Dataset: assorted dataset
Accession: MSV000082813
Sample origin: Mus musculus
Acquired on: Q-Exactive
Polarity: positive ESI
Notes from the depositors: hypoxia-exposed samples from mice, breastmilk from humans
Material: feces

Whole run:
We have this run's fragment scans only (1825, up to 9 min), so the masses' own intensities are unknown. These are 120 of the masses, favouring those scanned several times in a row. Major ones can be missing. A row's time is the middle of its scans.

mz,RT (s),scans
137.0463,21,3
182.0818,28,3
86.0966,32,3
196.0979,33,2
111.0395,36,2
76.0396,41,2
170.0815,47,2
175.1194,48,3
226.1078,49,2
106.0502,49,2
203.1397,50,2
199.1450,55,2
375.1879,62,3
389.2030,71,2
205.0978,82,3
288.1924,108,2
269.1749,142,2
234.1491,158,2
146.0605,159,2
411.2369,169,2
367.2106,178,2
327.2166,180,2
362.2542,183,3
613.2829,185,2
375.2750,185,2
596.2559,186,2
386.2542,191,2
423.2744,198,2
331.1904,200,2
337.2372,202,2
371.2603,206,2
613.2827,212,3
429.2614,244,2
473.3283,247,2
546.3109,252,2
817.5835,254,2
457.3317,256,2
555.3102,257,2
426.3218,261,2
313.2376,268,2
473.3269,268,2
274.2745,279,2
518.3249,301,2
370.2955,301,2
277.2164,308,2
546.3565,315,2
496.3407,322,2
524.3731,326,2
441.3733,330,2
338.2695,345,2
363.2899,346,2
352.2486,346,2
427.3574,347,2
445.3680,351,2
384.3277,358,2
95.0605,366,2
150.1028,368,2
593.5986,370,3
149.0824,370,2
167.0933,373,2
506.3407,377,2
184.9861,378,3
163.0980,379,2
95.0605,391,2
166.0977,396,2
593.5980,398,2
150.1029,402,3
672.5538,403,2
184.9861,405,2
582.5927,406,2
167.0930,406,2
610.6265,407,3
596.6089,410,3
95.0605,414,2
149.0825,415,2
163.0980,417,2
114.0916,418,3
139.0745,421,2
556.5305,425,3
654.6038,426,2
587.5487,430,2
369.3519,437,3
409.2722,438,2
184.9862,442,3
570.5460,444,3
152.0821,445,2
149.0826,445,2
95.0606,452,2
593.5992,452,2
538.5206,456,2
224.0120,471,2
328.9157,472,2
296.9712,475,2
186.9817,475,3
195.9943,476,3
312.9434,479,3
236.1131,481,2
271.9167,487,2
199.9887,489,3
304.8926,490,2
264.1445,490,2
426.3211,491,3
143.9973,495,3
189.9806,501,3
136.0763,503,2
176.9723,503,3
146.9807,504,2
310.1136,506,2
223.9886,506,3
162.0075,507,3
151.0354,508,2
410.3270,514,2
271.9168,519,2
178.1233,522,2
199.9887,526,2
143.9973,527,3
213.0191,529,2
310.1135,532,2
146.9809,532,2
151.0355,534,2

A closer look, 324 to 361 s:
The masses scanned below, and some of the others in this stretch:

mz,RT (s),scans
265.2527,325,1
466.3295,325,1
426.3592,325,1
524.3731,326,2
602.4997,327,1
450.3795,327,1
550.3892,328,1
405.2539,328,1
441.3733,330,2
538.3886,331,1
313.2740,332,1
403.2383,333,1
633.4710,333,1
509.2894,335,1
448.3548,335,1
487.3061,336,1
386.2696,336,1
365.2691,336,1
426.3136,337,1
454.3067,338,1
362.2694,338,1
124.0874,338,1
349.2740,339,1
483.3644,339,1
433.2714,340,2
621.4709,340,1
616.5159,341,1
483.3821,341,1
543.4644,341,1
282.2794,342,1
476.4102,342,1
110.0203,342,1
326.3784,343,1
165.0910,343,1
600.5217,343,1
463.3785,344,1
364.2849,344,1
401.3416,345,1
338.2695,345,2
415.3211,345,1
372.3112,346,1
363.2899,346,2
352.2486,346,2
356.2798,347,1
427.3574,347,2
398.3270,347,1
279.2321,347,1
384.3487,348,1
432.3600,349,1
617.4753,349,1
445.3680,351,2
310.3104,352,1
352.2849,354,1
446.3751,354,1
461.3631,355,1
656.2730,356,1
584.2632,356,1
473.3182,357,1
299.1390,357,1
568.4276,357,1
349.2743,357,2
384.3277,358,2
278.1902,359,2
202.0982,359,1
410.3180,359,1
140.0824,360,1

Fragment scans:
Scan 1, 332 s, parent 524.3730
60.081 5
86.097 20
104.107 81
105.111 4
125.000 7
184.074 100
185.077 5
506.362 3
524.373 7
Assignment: lysophosphatidylcholine; LPC 18:0; C26H54NO7P; [M+H]+.
Peak assignments:
  m/z 524.373 precursor
  m/z 184.074 C5H15NO4P+
  m/z 125.000 C2H6O4P+
  m/z 104.107 C5H14NO+
  m/z 86.097 C5H12N+
  m/z 60.081 C3H10N+

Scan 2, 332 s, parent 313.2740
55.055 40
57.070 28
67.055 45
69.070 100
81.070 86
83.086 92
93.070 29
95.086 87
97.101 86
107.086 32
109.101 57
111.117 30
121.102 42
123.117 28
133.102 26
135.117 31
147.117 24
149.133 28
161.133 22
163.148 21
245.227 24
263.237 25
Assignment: Ion formula C19H37O3+; adduct and structure open. Estimated probability 1.00.
Peak assignments:
  m/z 263.237 C18H31O+
  m/z 245.227 C18H29+
  m/z 163.148 C12H19+
  m/z 161.133 C12H17+
  m/z 149.133 C11H17+
  m/z 147.117 C11H15+
  m/z 135.117 C10H15+
  m/z 123.117 C9H15+
  m/z 111.117 C8H15+
  m/z 109.101 C8H13+
  m/z 107.086 C8H11+
  m/z 97.101 C7H13+
  m/z 95.086 C7H11+
  m/z 93.070 C7H9+
  m/z 83.086 C6H11+
  m/z 81.070 C6H9+
  m/z 69.070 C5H9+
  m/z 67.055 C5H7+
  m/z 57.070 C4H9+
  m/z 55.055 C4H7+

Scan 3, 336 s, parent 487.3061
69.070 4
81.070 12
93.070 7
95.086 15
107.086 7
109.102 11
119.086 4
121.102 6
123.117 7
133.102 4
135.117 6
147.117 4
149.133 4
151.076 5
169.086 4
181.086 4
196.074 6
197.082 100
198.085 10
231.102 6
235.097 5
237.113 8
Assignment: Ion formula C29H43O6+; adduct and structure open. Estimated probability 1.00.
Peak assignments:
  m/z 237.113 C13H17O4+
  m/z 235.097 C13H15O4+
  m/z 231.102 C14H15O3+
  m/z 197.082 C10H13O4+
  m/z 181.086 C10H13O3+
  m/z 169.086 C9H13O3+
  m/z 151.076 C9H11O2+
  m/z 135.117 C10H15+
  m/z 123.117 C9H15+
  m/z 109.102 C8H13+
  m/z 107.086 C8H11+
  m/z 95.086 C7H11+
  m/z 93.070 C7H9+
  m/z 81.070 C6H9+

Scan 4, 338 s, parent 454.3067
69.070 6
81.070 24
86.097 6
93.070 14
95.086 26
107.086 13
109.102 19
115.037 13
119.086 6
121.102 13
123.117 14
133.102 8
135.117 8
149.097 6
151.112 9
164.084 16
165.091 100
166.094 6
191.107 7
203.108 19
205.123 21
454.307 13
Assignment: Candidate ion formulas, none certain: C27H40N3O3+, score 0.58. The first would be C27H39N3O3 as [M+H]+. Assuming C27H40N3O3+: fragment formulas: 205.123 C13H17O2+, 203.108 C13H15O2+, 191.107 C12H15O2+, 165.091 C10H13O2+, 151.112 C10H15O+, 149.097 C10H13O+, 135.117 C10H15+, 123.117 C9H15+, 119.086 C9H11+, 109.102 C8H13+, 107.086 C8H11+, 95.086 C7H11+, 93.070 C7H9+, 86.097 C5H12N+, 81.070 C6H9+, 69.070 C5H9+. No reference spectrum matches.

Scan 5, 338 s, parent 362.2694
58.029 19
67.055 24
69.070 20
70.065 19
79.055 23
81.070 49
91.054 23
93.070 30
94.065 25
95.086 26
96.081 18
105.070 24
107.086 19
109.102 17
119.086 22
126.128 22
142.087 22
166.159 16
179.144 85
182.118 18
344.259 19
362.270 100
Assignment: Ion formula C22H36NO3+; adduct and structure open. Estimated probability 1.00.
Peak assignments:
  m/z 362.270 precursor
  m/z 344.259 C22H34NO2+ (H2O lost)
  m/z 182.118 C10H16NO2+
  m/z 179.144 C12H19O+
  m/z 166.159 C11H20N+
  m/z 142.087 C7H12NO2+
  m/z 126.128 C8H16N+
  m/z 119.086 C9H11+
  m/z 109.102 C8H13+
  m/z 107.086 C8H11+
  m/z 105.070 C8H9+
  m/z 96.081 C6H10N+
  m/z 95.086 C7H11+
  m/z 94.065 C6H8N+
  m/z 93.070 C7H9+
  m/z 91.054 C7H7+
  m/z 81.070 C6H9+
  m/z 79.055 C6H7+
  m/z 70.065 C4H8N+
  m/z 69.070 C5H9+
  m/z 67.055 C5H7+
  m/z 58.029 C2H4NO+

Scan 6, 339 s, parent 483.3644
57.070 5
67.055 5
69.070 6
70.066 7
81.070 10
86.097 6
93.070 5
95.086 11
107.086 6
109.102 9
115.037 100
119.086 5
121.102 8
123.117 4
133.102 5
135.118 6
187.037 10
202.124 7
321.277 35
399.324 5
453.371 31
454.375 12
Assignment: Small ions: 135.118 C10H15+, 119.086 C9H11+, 109.102 C8H13+, 107.086 C8H11+, 95.086 C7H11+, 86.097 C5H12N+, 81.070 C6H9+, 70.066 C4H8N+, 69.070 C5H9+, 57.070 C4H9+. Formula: undetermined. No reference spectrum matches.

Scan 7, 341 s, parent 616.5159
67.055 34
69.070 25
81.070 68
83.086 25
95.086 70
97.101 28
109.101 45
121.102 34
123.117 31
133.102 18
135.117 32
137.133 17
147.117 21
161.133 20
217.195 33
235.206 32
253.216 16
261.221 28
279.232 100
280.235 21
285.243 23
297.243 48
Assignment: Ion formula C35H70NO7+; adduct and structure open. Estimated probability 1.00.
Peak assignments:
  m/z 297.243 C18H33O3+
  m/z 285.243 C17H33O3+
  m/z 279.232 C18H31O2+
  m/z 261.221 C18H29O+
  m/z 253.216 C16H29O2+
  m/z 235.206 C16H27O+
  m/z 217.195 C16H25+
  m/z 161.133 C12H17+
  m/z 147.117 C11H15+
  m/z 137.133 C10H17+
  m/z 135.117 C10H15+
  m/z 123.117 C9H15+
  m/z 109.101 C8H13+
  m/z 97.101 C7H13+
  m/z 95.086 C7H11+
  m/z 83.086 C6H11+
  m/z 81.070 C6H9+
  m/z 69.070 C5H9+
  m/z 67.055 C5H7+

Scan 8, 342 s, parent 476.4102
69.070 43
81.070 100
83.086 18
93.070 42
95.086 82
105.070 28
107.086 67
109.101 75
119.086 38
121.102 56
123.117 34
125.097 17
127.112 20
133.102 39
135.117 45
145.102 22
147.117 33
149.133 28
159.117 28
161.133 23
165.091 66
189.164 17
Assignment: Ion C30H54NO3+, likely [M+NH4]+ of C30H50O3; structure open. Estimated probability 0.95. Class: Prenol lipids.
Peak assignments:
  m/z 189.164 C14H21+
  m/z 165.091 C10H13O2+
  m/z 161.133 C12H17+
  m/z 159.117 C12H15+
  m/z 149.133 C11H17+
  m/z 147.117 C11H15+
  m/z 145.102 C11H13+
  m/z 135.117 C10H15+
  m/z 127.112 C8H15O+
  m/z 125.097 C8H13O+
  m/z 123.117 C9H15+
  m/z 119.086 C9H11+
  m/z 109.101 C8H13+
  m/z 107.086 C8H11+
  m/z 105.070 C8H9+
  m/z 95.086 C7H11+
  m/z 93.070 C7H9+
  m/z 83.086 C6H11+
  m/z 81.070 C6H9+
  m/z 69.070 C5H9+

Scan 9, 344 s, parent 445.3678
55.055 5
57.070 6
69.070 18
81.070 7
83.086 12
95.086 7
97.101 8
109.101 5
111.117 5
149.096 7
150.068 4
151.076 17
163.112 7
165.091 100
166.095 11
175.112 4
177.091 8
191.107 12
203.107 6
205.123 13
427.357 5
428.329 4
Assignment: Ion C29H49O3+, likely [M+H]+ of C29H48O3; structure open. Estimated probability 0.84. Class: Prenol lipids.
Ranked candidates for C29H48O3 [M+H]+:
  Cc1c(C)c2c(c(C)c1O)CC(=O)C(C)(CCCC(C)CCCC(C)CCCC(C)C)O2 17%
  Cc1c(C)c2c(c(C)c1O)CCC(C)(CCCC(C)CCCC(C)CCCC1(C)CO1)O2 (in silico) 6%
  not listed 77%
Peak assignments:
  m/z 427.357 C29H47O2+ (H2O lost)
  m/z 205.123 C13H17O2+
  m/z 203.107 C13H15O2+
  m/z 191.107 C12H15O2+
  m/z 177.091 C11H13O2+
  m/z 165.091 C10H13O2+
  m/z 163.112 C11H15O+
  m/z 151.076 C9H11O2+
  m/z 149.096 C10H13O+
  m/z 111.117 C8H15+
  m/z 109.101 C8H13+
  m/z 97.101 C7H13+
  m/z 95.086 C7H11+
  m/z 83.086 C6H11+
  m/z 81.070 C6H9+
  m/z 69.070 C5H9+
  m/z 57.070 C4H9+
  m/z 55.055 C4H7+

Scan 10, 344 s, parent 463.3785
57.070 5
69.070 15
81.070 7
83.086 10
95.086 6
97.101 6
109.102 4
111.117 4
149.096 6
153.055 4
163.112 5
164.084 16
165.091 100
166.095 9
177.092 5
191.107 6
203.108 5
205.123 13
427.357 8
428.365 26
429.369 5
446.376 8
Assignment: [M+H]+ of C29H50O4; a weak lead is Cc1c(C)c2c(c(C)c1O)CCC(C)(CCCC(C)CCCC(C)(O)CCCC(C)(C)O)O2 or something close to it. Estimated probability 0.51. Class: Prenol lipids.
Ranked candidates for C29H50O4 [M+H]+:
  Cc1c(C)c2c(c(C)c1O)CCC(C)(CCCC(C)CCCC(C)(O)CCCC(C)(C)O)O2 15%
  Cc1c(C)c2c(c(C)c1O)CCC(C)(CCCC(C)CC(O)CC(C)CCCC(C)(C)O)O2 5%
  not listed 80%
Peak assignments:
  m/z 428.365 C29H48O2+•
  m/z 427.357 C29H47O2+ (2 H2O lost)
  m/z 205.123 C13H17O2+
  m/z 203.108 C13H15O2+
  m/z 191.107 C12H15O2+
  m/z 177.092 C11H13O2+
  m/z 165.091 C10H13O2+
  m/z 164.084 C10H12O2+•
  m/z 163.112 C11H15O+
  m/z 153.055 C8H9O3+
  m/z 149.096 C10H13O+
  m/z 109.102 C8H13+
  m/z 97.101 C7H13+
  m/z 95.086 C7H11+
  m/z 83.086 C6H11+
  m/z 81.070 C6H9+
  m/z 69.070 C5H9+
  m/z 57.070 C4H9+

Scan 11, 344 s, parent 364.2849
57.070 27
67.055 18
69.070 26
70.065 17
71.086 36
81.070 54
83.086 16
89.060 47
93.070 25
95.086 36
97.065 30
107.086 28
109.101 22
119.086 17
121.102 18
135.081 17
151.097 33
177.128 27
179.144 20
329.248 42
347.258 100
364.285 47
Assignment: Ion formula C22H38NO3+; adduct and structure open. Estimated probability 1.00.
Peak assignments:
  m/z 364.285 precursor
  m/z 347.258 C22H35O3+ (NH3 lost)
  m/z 329.248 C22H33O2+ (H2O + NH3 lost)
  m/z 179.144 C12H19O+
  m/z 177.128 C12H17O+
  m/z 135.081 C9H11O+
  m/z 119.086 C9H11+
  m/z 109.101 C8H13+
  m/z 107.086 C8H11+
  m/z 97.065 C6H9O+
  m/z 95.086 C7H11+
  m/z 93.070 C7H9+
  m/z 83.086 C6H11+
  m/z 81.070 C6H9+
  m/z 71.086 C5H11+
  m/z 70.065 C4H8N+
  m/z 69.070 C5H9+
  m/z 67.055 C5H7+
  m/z 57.070 C4H9+

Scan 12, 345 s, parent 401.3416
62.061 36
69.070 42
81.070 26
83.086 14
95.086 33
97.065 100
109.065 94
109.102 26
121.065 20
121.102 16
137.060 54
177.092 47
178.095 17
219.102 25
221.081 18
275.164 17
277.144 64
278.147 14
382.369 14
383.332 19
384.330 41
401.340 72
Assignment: Ion C27H45O2+, likely [M+H]+ of C27H44O2; structure open. Estimated probability 0.99.
Peak assignments:
  m/z 401.340 precursor
  m/z 383.332 C27H43O+ (H2O lost)
  m/z 177.092 C11H13O2+
  m/z 137.060 C8H9O2+
  m/z 121.065 C8H9O+
  m/z 109.102 C8H13+
  m/z 109.065 C7H9O+
  m/z 97.065 C6H9O+
  m/z 95.086 C7H11+
  m/z 83.086 C6H11+
  m/z 81.070 C6H9+
  m/z 69.070 C5H9+

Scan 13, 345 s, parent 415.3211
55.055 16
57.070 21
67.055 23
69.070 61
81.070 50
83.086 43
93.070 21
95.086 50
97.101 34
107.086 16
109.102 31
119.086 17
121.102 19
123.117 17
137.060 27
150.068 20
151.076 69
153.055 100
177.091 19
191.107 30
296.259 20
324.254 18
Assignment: Ion formula C27H43O3+; adduct and structure open. Estimated probability 0.99. Class: Prenol lipids.
Peak assignments:
  m/z 191.107 C12H15O2+
  m/z 177.091 C11H13O2+
  m/z 153.055 C8H9O3+
  m/z 151.076 C9H11O2+
  m/z 150.068 C9H10O2+•
  m/z 137.060 C8H9O2+
  m/z 123.117 C9H15+
  m/z 119.086 C9H11+
  m/z 109.102 C8H13+
  m/z 107.086 C8H11+
  m/z 97.101 C7H13+
  m/z 95.086 C7H11+
  m/z 93.070 C7H9+
  m/z 83.086 C6H11+
  m/z 81.070 C6H9+
  m/z 69.070 C5H9+
  m/z 67.055 C5H7+
  m/z 57.070 C4H9+
  m/z 55.055 C4H7+

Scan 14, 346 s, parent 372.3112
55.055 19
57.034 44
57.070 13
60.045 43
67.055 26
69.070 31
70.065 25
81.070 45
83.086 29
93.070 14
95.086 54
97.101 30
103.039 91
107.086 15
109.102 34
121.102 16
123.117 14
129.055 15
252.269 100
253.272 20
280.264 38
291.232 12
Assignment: Ion formula probably C21H42NO4+. Estimated probability 0.59.
Peak assignments:
  m/z 291.232 C19H31O2+
  m/z 280.264 C18H34NO+ (C3H8O3 lost)
  m/z 252.269 C17H34N+
  m/z 129.055 C6H9O3+
  m/z 123.117 C9H15+
  m/z 109.102 C8H13+
  m/z 107.086 C8H11+
  m/z 103.039 C4H7O3+
  m/z 97.101 C7H13+
  m/z 95.086 C7H11+
  m/z 93.070 C7H9+
  m/z 83.086 C6H11+
  m/z 81.070 C6H9+
  m/z 70.065 C4H8N+
  m/z 69.070 C5H9+
  m/z 67.055 C5H7+
  m/z 60.045 C2H6NO+
  m/z 57.070 C4H9+
  m/z 57.034 C3H5O+
  m/z 55.055 C4H7+

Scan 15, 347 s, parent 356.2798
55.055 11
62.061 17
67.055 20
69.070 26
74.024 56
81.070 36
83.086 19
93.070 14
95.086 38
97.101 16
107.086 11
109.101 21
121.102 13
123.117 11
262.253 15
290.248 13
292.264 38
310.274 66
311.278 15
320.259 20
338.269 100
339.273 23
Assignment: Ion C20H38NO4+, likely [M+H]+ of C20H37NO4; structure open. Estimated probability 0.96.
Peak assignments:
  m/z 338.269 C20H36NO3+ (H2O lost)
  m/z 320.259 C20H34NO2+ (2 H2O lost)
  m/z 310.274 C19H36NO2+ (CH2O2 lost)
  m/z 292.264 C19H34NO+ (CH2O2 + H2O lost)
  m/z 290.248 C19H32NO+
  m/z 262.253 C18H32N+ (C2H6O4 lost)
  m/z 123.117 C9H15+
  m/z 109.101 C8H13+
  m/z 107.086 C8H11+
  m/z 97.101 C7H13+
  m/z 95.086 C7H11+
  m/z 93.070 C7H9+
  m/z 83.086 C6H11+
  m/z 81.070 C6H9+
  m/z 74.024 C2H4NO2+
  m/z 69.070 C5H9+
  m/z 67.055 C5H7+
  m/z 62.061 C2H8NO+
  m/z 55.055 C4H7+

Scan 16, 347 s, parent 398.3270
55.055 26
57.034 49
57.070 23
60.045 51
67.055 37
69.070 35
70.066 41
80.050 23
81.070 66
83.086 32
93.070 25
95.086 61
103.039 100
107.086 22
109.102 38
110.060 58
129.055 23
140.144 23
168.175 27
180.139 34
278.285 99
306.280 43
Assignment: Ion formula probably C23H44NO4+. Estimated probability 0.78.
Peak assignments:
  m/z 306.280 C20H36NO+ (C3H8O3 lost)
  m/z 278.285 C19H36N+
  m/z 180.139 C11H18NO+
  m/z 168.175 C11H22N+
  m/z 140.144 C9H18N+
  m/z 129.055 C6H9O3+
  m/z 110.060 C6H8NO+
  m/z 109.102 C8H13+
  m/z 107.086 C8H11+
  m/z 103.039 C4H7O3+
  m/z 95.086 C7H11+
  m/z 93.070 C7H9+
  m/z 83.086 C6H11+
  m/z 81.070 C6H9+
  m/z 80.050 C5H6N+
  m/z 70.066 C4H8N+
  m/z 69.070 C5H9+
  m/z 67.055 C5H7+
  m/z 60.045 C2H6NO+
  m/z 57.070 C4H9+
  m/z 57.034 C3H5O+
  m/z 55.055 C4H7+

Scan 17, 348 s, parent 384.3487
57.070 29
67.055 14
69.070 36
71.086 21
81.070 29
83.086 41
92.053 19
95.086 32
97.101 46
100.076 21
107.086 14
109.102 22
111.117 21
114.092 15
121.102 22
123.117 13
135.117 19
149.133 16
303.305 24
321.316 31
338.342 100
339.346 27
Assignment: Ion C23H46NO3+, likely [M+H]+ of C23H45NO3; structure open. Estimated probability 0.98.
Peak assignments:
  m/z 338.342 C22H44NO+ (CH2O2 lost)
  m/z 321.316 C22H41O+ (CH5NO2 lost)
  m/z 303.305 C22H39+
  m/z 149.133 C11H17+
  m/z 135.117 C10H15+
  m/z 123.117 C9H15+
  m/z 114.092 C6H12NO+
  m/z 111.117 C8H15+
  m/z 109.102 C8H13+
  m/z 107.086 C8H11+
  m/z 100.076 C5H10NO+
  m/z 97.101 C7H13+
  m/z 95.086 C7H11+
  m/z 83.086 C6H11+
  m/z 81.070 C6H9+
  m/z 71.086 C5H11+
  m/z 69.070 C5H9+
  m/z 67.055 C5H7+
  m/z 57.070 C4H9+

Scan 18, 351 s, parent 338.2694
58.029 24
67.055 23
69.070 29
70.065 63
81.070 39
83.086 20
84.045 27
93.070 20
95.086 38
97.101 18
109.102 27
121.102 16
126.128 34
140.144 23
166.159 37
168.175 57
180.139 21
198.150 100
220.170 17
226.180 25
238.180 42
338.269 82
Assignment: Comes out with scan 15, and the two masses fit one molecule, C20H37NO4, as [M+H]+ there and [M+H-H2O]+ here. So this ion is probably C20H36NO3+.
Peak assignments:
  m/z 338.269 precursor
  m/z 238.180 C14H24NO2+
  m/z 226.180 C13H24NO2+
  m/z 220.170 C14H22NO+
  m/z 198.150 C11H20NO2+
  m/z 180.139 C11H18NO+
  m/z 168.175 C11H22N+
  m/z 166.159 C11H20N+
  m/z 140.144 C9H18N+
  m/z 126.128 C8H16N+
  m/z 109.102 C8H13+
  m/z 97.101 C7H13+
  m/z 95.086 C7H11+
  m/z 93.070 C7H9+
  m/z 84.045 C4H6NO+
  m/z 83.086 C6H11+
  m/z 81.070 C6H9+
  m/z 70.065 C4H8N+
  m/z 69.070 C5H9+
  m/z 67.055 C5H7+
  m/z 58.029 C2H4NO+

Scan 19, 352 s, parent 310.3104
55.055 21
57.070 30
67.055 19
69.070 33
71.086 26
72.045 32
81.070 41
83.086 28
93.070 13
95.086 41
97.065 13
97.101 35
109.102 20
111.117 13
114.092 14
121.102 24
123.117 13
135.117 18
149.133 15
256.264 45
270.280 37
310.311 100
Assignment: Ion formula C20H40NO+; adduct and structure open. Estimated probability 0.92.
Peak assignments:
  m/z 310.311 precursor
  m/z 270.280 C17H36NO+ (C3H4 lost)
  m/z 256.264 C16H34NO+ (C4H6 lost)
  m/z 149.133 C11H17+
  m/z 135.117 C10H15+
  m/z 123.117 C9H15+
  m/z 114.092 C6H12NO+
  m/z 111.117 C8H15+
  m/z 109.102 C8H13+
  m/z 97.101 C7H13+
  m/z 97.065 C6H9O+
  m/z 95.086 C7H11+
  m/z 93.070 C7H9+
  m/z 83.086 C6H11+
  m/z 81.070 C6H9+
  m/z 72.045 C3H6NO+
  m/z 71.086 C5H11+
  m/z 69.070 C5H9+
  m/z 67.055 C5H7+
  m/z 57.070 C4H9+
  m/z 55.055 C4H7+

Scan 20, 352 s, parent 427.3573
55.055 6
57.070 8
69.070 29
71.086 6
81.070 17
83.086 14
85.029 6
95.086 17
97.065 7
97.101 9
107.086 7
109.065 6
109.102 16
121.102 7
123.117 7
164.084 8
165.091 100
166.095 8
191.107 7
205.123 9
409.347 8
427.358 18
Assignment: Appears at about the same time as scan 10, and together they fit one molecule, C29H50O4, as [M+H]+ there and [M+H-2H2O]+ here. The ion is then C29H47O2+.
Peak assignments:
  m/z 427.358 precursor
  m/z 409.347 C29H45O+ (H2O lost)
  m/z 205.123 C13H17O2+
  m/z 191.107 C12H15O2+
  m/z 165.091 C10H13O2+
  m/z 123.117 C9H15+
  m/z 109.102 C8H13+
  m/z 109.065 C7H9O+
  m/z 107.086 C8H11+
  m/z 97.101 C7H13+
  m/z 97.065 C6H9O+
  m/z 95.086 C7H11+
  m/z 85.029 C4H5O2+
  m/z 83.086 C6H11+
  m/z 81.070 C6H9+
  m/z 71.086 C5H11+
  m/z 69.070 C5H9+
  m/z 57.070 C4H9+
  m/z 55.055 C4H7+

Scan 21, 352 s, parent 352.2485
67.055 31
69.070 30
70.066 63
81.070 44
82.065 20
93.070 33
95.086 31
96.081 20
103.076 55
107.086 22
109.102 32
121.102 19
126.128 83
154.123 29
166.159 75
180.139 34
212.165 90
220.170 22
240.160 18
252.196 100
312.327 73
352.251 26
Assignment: Ion formula C20H34NO4+; adduct and structure open. Estimated probability 0.96.
Peak assignments:
  m/z 352.251 precursor
  m/z 252.196 C15H26NO2+
  m/z 240.160 C13H22NO3+
  m/z 220.170 C14H22NO+
  m/z 212.165 C12H22NO2+
  m/z 180.139 C11H18NO+
  m/z 166.159 C11H20N+
  m/z 154.123 C9H16NO+
  m/z 126.128 C8H16N+
  m/z 109.102 C8H13+
  m/z 107.086 C8H11+
  m/z 103.076 C5H11O2+
  m/z 96.081 C6H10N+
  m/z 95.086 C7H11+
  m/z 93.070 C7H9+
  m/z 82.065 C5H8N+
  m/z 81.070 C6H9+
  m/z 70.066 C4H8N+
  m/z 69.070 C5H9+
  m/z 67.055 C5H7+

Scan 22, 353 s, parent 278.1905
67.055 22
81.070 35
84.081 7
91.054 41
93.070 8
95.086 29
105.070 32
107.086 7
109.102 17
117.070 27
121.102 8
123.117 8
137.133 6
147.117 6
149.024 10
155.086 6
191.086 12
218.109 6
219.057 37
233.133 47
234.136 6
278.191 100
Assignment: Ion formula C20H24N+; adduct and structure open. Estimated probability 1.00.
Peak assignments:
  m/z 278.191 precursor
  m/z 233.133 C18H17+ (C2H7N lost)
  m/z 218.109 C17H14+•
  m/z 191.086 C15H11+ (C5H13N lost)
  m/z 155.086 C12H11+
  m/z 147.117 C11H15+
  m/z 137.133 C10H17+
  m/z 123.117 C9H15+
  m/z 117.070 C9H9+
  m/z 109.102 C8H13+
  m/z 107.086 C8H11+
  m/z 105.070 C8H9+
  m/z 95.086 C7H11+
  m/z 93.070 C7H9+
  m/z 91.054 C7H7+
  m/z 84.081 C5H10N+
  m/z 81.070 C6H9+
  m/z 67.055 C5H7+

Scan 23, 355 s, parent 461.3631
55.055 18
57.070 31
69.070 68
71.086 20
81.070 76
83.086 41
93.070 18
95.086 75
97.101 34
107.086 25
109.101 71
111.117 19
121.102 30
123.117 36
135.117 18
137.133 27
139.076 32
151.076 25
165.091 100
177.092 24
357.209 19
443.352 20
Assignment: Ion formula C29H49O4+; adduct and structure open. Estimated probability 0.99.
Peak assignments:
  m/z 443.352 C29H47O3+ (H2O lost)
  m/z 177.092 C11H13O2+
  m/z 165.091 C10H13O2+
  m/z 151.076 C9H11O2+
  m/z 139.076 C8H11O2+
  m/z 137.133 C10H17+
  m/z 135.117 C10H15+
  m/z 123.117 C9H15+
  m/z 111.117 C8H15+
  m/z 109.101 C8H13+
  m/z 107.086 C8H11+
  m/z 97.101 C7H13+
  m/z 95.086 C7H11+
  m/z 93.070 C7H9+
  m/z 83.086 C6H11+
  m/z 81.070 C6H9+
  m/z 71.086 C5H11+
  m/z 69.070 C5H9+
  m/z 57.070 C4H9+
  m/z 55.055 C4H7+

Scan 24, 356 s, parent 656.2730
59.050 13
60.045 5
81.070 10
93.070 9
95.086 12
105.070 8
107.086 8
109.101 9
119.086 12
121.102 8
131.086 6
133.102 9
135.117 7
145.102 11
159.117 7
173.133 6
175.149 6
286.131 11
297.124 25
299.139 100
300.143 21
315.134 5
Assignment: Small ions: 173.133 C13H17+, 159.117 C12H15+, 145.102 C11H13+, 135.117 C10H15+, 131.086 C10H11+, 119.086 C9H11+, 109.101 C8H13+, 107.086 C8H11+, 105.070 C8H9+, 95.086 C7H11+, 93.070 C7H9+, 81.070 C6H9+, 60.045 C2H6NO+, 59.050 C3H7O+. Formula: undetermined. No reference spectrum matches.

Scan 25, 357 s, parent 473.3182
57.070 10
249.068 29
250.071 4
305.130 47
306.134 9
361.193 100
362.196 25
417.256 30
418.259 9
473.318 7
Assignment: Ion C29H46O3P+, likely [M+H]+ of C29H45O3P; structure open. Estimated probability 0.94.
Ranked candidates for C29H45O3P [M+H]+:
  CC(C)(C)c1ccc(OP(C)(=O)Oc2ccc(C(C)(C)C)cc2C(C)(C)C)c(C(C)(C)C)c1 25%
  bis(2,4-ditert-butylphenyl) methyl phosphite, COP(Oc1ccc(C(C)(C)C)cc1C(C)(C)C)Oc1ccc(C(C)(C)C)cc1C(C)(C)C 14%
  Cc1cc(C(C)(C)C)c(OP(O)Oc2ccc(C(C)(C)C)cc2C(C)(C)C)c(C(C)(C)C)c1 11%
  not listed 50%
Peak assignments:
  m/z 473.318 precursor
  m/z 417.256 C25H38O3P+ (C4H8 lost)
  m/z 361.193 C21H30O3P+
  m/z 305.130 C17H22O3P+
  m/z 249.068 C13H14O3P+
  m/z 57.070 C4H9+

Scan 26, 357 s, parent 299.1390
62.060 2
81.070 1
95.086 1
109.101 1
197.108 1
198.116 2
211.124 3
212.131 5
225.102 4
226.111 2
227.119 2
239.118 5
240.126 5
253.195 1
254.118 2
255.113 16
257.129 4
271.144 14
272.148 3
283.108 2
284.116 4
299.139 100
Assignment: Ion formula probably C17H19N2O3+. Estimated probability 0.90.
Peak assignments:
  m/z 299.139 precursor
  m/z 284.116 C16H16N2O3+•
  m/z 283.108 C16H15N2O3+ (CH4 lost)
  m/z 271.144 C16H19N2O2+ (CO lost)
  m/z 257.129 C15H17N2O2+ (C2H2O lost)
  m/z 255.113 C15H15N2O2+ (C2H4O lost)
  m/z 254.118 C16H16NO2+ (CH3NO lost)
  m/z 240.126 C15H16N2O+•
  m/z 239.118 C15H15N2O+ (C2H4O2 lost)
  m/z 227.119 C14H15N2O+ (C3H4O2 lost)
  m/z 226.111 C14H14N2O+•
  m/z 225.102 C14H13N2O+ (C3H6O2 lost)
  m/z 212.131 C14H16N2+•
  m/z 211.124 C14H15N2+ (C3H4O3 lost)
  m/z 198.116 C13H14N2+•
  m/z 197.108 C13H13N2+
  m/z 109.101 C8H13+
  m/z 95.086 C7H11+
  m/z 81.070 C6H9+
  m/z 62.060 C2H8NO+

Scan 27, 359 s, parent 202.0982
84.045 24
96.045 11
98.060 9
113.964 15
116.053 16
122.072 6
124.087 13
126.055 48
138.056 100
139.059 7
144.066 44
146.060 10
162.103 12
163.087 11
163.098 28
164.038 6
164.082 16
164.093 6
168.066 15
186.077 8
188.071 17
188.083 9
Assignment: Small ions: 162.103 C9H12N3+, 124.087 C6H10N3+, 122.072 C6H8N3+, 98.060 C5H8NO+, 96.045 C5H6NO+, 84.045 C4H6NO+. Often a marker: 84.045 (glutamate or glutamine fragment); isomers are possible. Formula: undetermined. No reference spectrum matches.

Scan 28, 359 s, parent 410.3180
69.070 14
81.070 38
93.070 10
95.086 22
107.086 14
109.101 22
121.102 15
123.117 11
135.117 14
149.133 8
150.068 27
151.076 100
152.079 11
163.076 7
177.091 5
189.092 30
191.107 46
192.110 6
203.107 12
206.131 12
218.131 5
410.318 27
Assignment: Precursor ion composition C28H42O2+; no structure assigned.
Peak assignments:
  m/z 410.318 precursor
  m/z 206.131 C13H18O2+•
  m/z 203.107 C13H15O2+
  m/z 191.107 C12H15O2+
  m/z 189.092 C12H13O2+
  m/z 177.091 C11H13O2+
  m/z 163.076 C10H11O2+
  m/z 151.076 C9H11O2+
  m/z 150.068 C9H10O2+•
  m/z 149.133 C11H17+
  m/z 135.117 C10H15+
  m/z 123.117 C9H15+
  m/z 109.101 C8H13+
  m/z 107.086 C8H11+
  m/z 95.086 C7H11+
  m/z 93.070 C7H9+
  m/z 81.070 C6H9+
  m/z 69.070 C5H9+

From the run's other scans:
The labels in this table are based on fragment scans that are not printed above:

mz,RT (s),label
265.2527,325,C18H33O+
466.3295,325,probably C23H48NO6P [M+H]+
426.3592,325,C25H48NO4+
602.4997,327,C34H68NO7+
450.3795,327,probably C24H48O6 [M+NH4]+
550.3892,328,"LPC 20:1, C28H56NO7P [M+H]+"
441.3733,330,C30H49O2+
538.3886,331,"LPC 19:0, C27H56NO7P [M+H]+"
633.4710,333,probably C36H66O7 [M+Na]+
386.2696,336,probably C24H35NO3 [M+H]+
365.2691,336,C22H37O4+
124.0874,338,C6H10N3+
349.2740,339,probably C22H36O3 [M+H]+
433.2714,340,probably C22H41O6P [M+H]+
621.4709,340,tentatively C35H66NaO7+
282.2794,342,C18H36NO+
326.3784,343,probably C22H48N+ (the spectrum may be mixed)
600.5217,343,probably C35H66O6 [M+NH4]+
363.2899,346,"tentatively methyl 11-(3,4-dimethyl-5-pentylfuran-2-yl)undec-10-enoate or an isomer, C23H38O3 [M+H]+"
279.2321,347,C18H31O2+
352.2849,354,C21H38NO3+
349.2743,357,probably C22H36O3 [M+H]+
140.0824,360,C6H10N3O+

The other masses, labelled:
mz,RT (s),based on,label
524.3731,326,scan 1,"LPC 18:0, C26H54NO7P [M+H]+"
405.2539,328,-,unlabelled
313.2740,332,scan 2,C19H37O3+
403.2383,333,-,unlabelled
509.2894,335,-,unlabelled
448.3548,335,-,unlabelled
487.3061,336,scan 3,C29H43O6+
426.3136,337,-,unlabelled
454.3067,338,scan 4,unlabelled
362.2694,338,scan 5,C22H36NO3+
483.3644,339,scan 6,unlabelled
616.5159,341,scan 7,C35H70NO7+
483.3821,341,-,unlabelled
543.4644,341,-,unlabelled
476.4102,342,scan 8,probably C30H50O3 [M+NH4]+
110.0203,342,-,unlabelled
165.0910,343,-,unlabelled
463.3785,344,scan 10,"tentatively Cc1c(C)c2c(c(C)c1O)CCC(C)(CCCC(C)CCCC(C)(O)CCCC(C)(C)O)O2 or an isomer, C29H50O4 [M+H]+"
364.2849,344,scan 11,C22H38NO3+
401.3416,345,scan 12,probably C27H44O2 [M+H]+
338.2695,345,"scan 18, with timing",probably [M+H-H2O]+ of the molecule that gives 356.2798 (C20H37NO4)
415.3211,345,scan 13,C27H43O3+
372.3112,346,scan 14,tentatively C21H42NO4+
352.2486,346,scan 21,C20H34NO4+
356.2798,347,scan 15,probably C20H37NO4 [M+H]+
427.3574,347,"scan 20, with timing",probably [M+H-2H2O]+ of the molecule that gives 463.3785 (C29H50O4)
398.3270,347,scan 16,tentatively C23H44NO4+
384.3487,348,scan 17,probably C23H45NO3 [M+H]+
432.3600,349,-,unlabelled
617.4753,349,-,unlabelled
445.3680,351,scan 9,probably C29H48O3 [M+H]+
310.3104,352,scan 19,C20H40NO+
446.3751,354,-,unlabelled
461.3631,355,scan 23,C29H49O4+
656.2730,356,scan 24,unlabelled
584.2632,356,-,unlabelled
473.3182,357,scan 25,probably C29H45O3P [M+H]+
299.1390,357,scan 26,tentatively C17H19N2O3+
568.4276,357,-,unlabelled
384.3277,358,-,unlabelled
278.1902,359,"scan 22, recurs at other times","C20H24N+ (perhaps background, or a peak's tail)"
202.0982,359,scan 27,unlabelled
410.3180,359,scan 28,C28H42O2+

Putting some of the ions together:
- At 344 s, 2 masses probably come from one molecule, tentatively Cc1c(C)c2c(c(C)c1O)CCC(C)(CCCC(C)CCCC(C)(O)CCCC(C)(C)O)O2 or an isomer (C29H50O4): 463.3785 [M+H]+ and 427.3574 [M+H-2H2O]+.
- At 347 s, 2 masses probably come from one molecule, C20H37NO4: 356.2798 [M+H]+ and 338.2695 [M+H-H2O]+.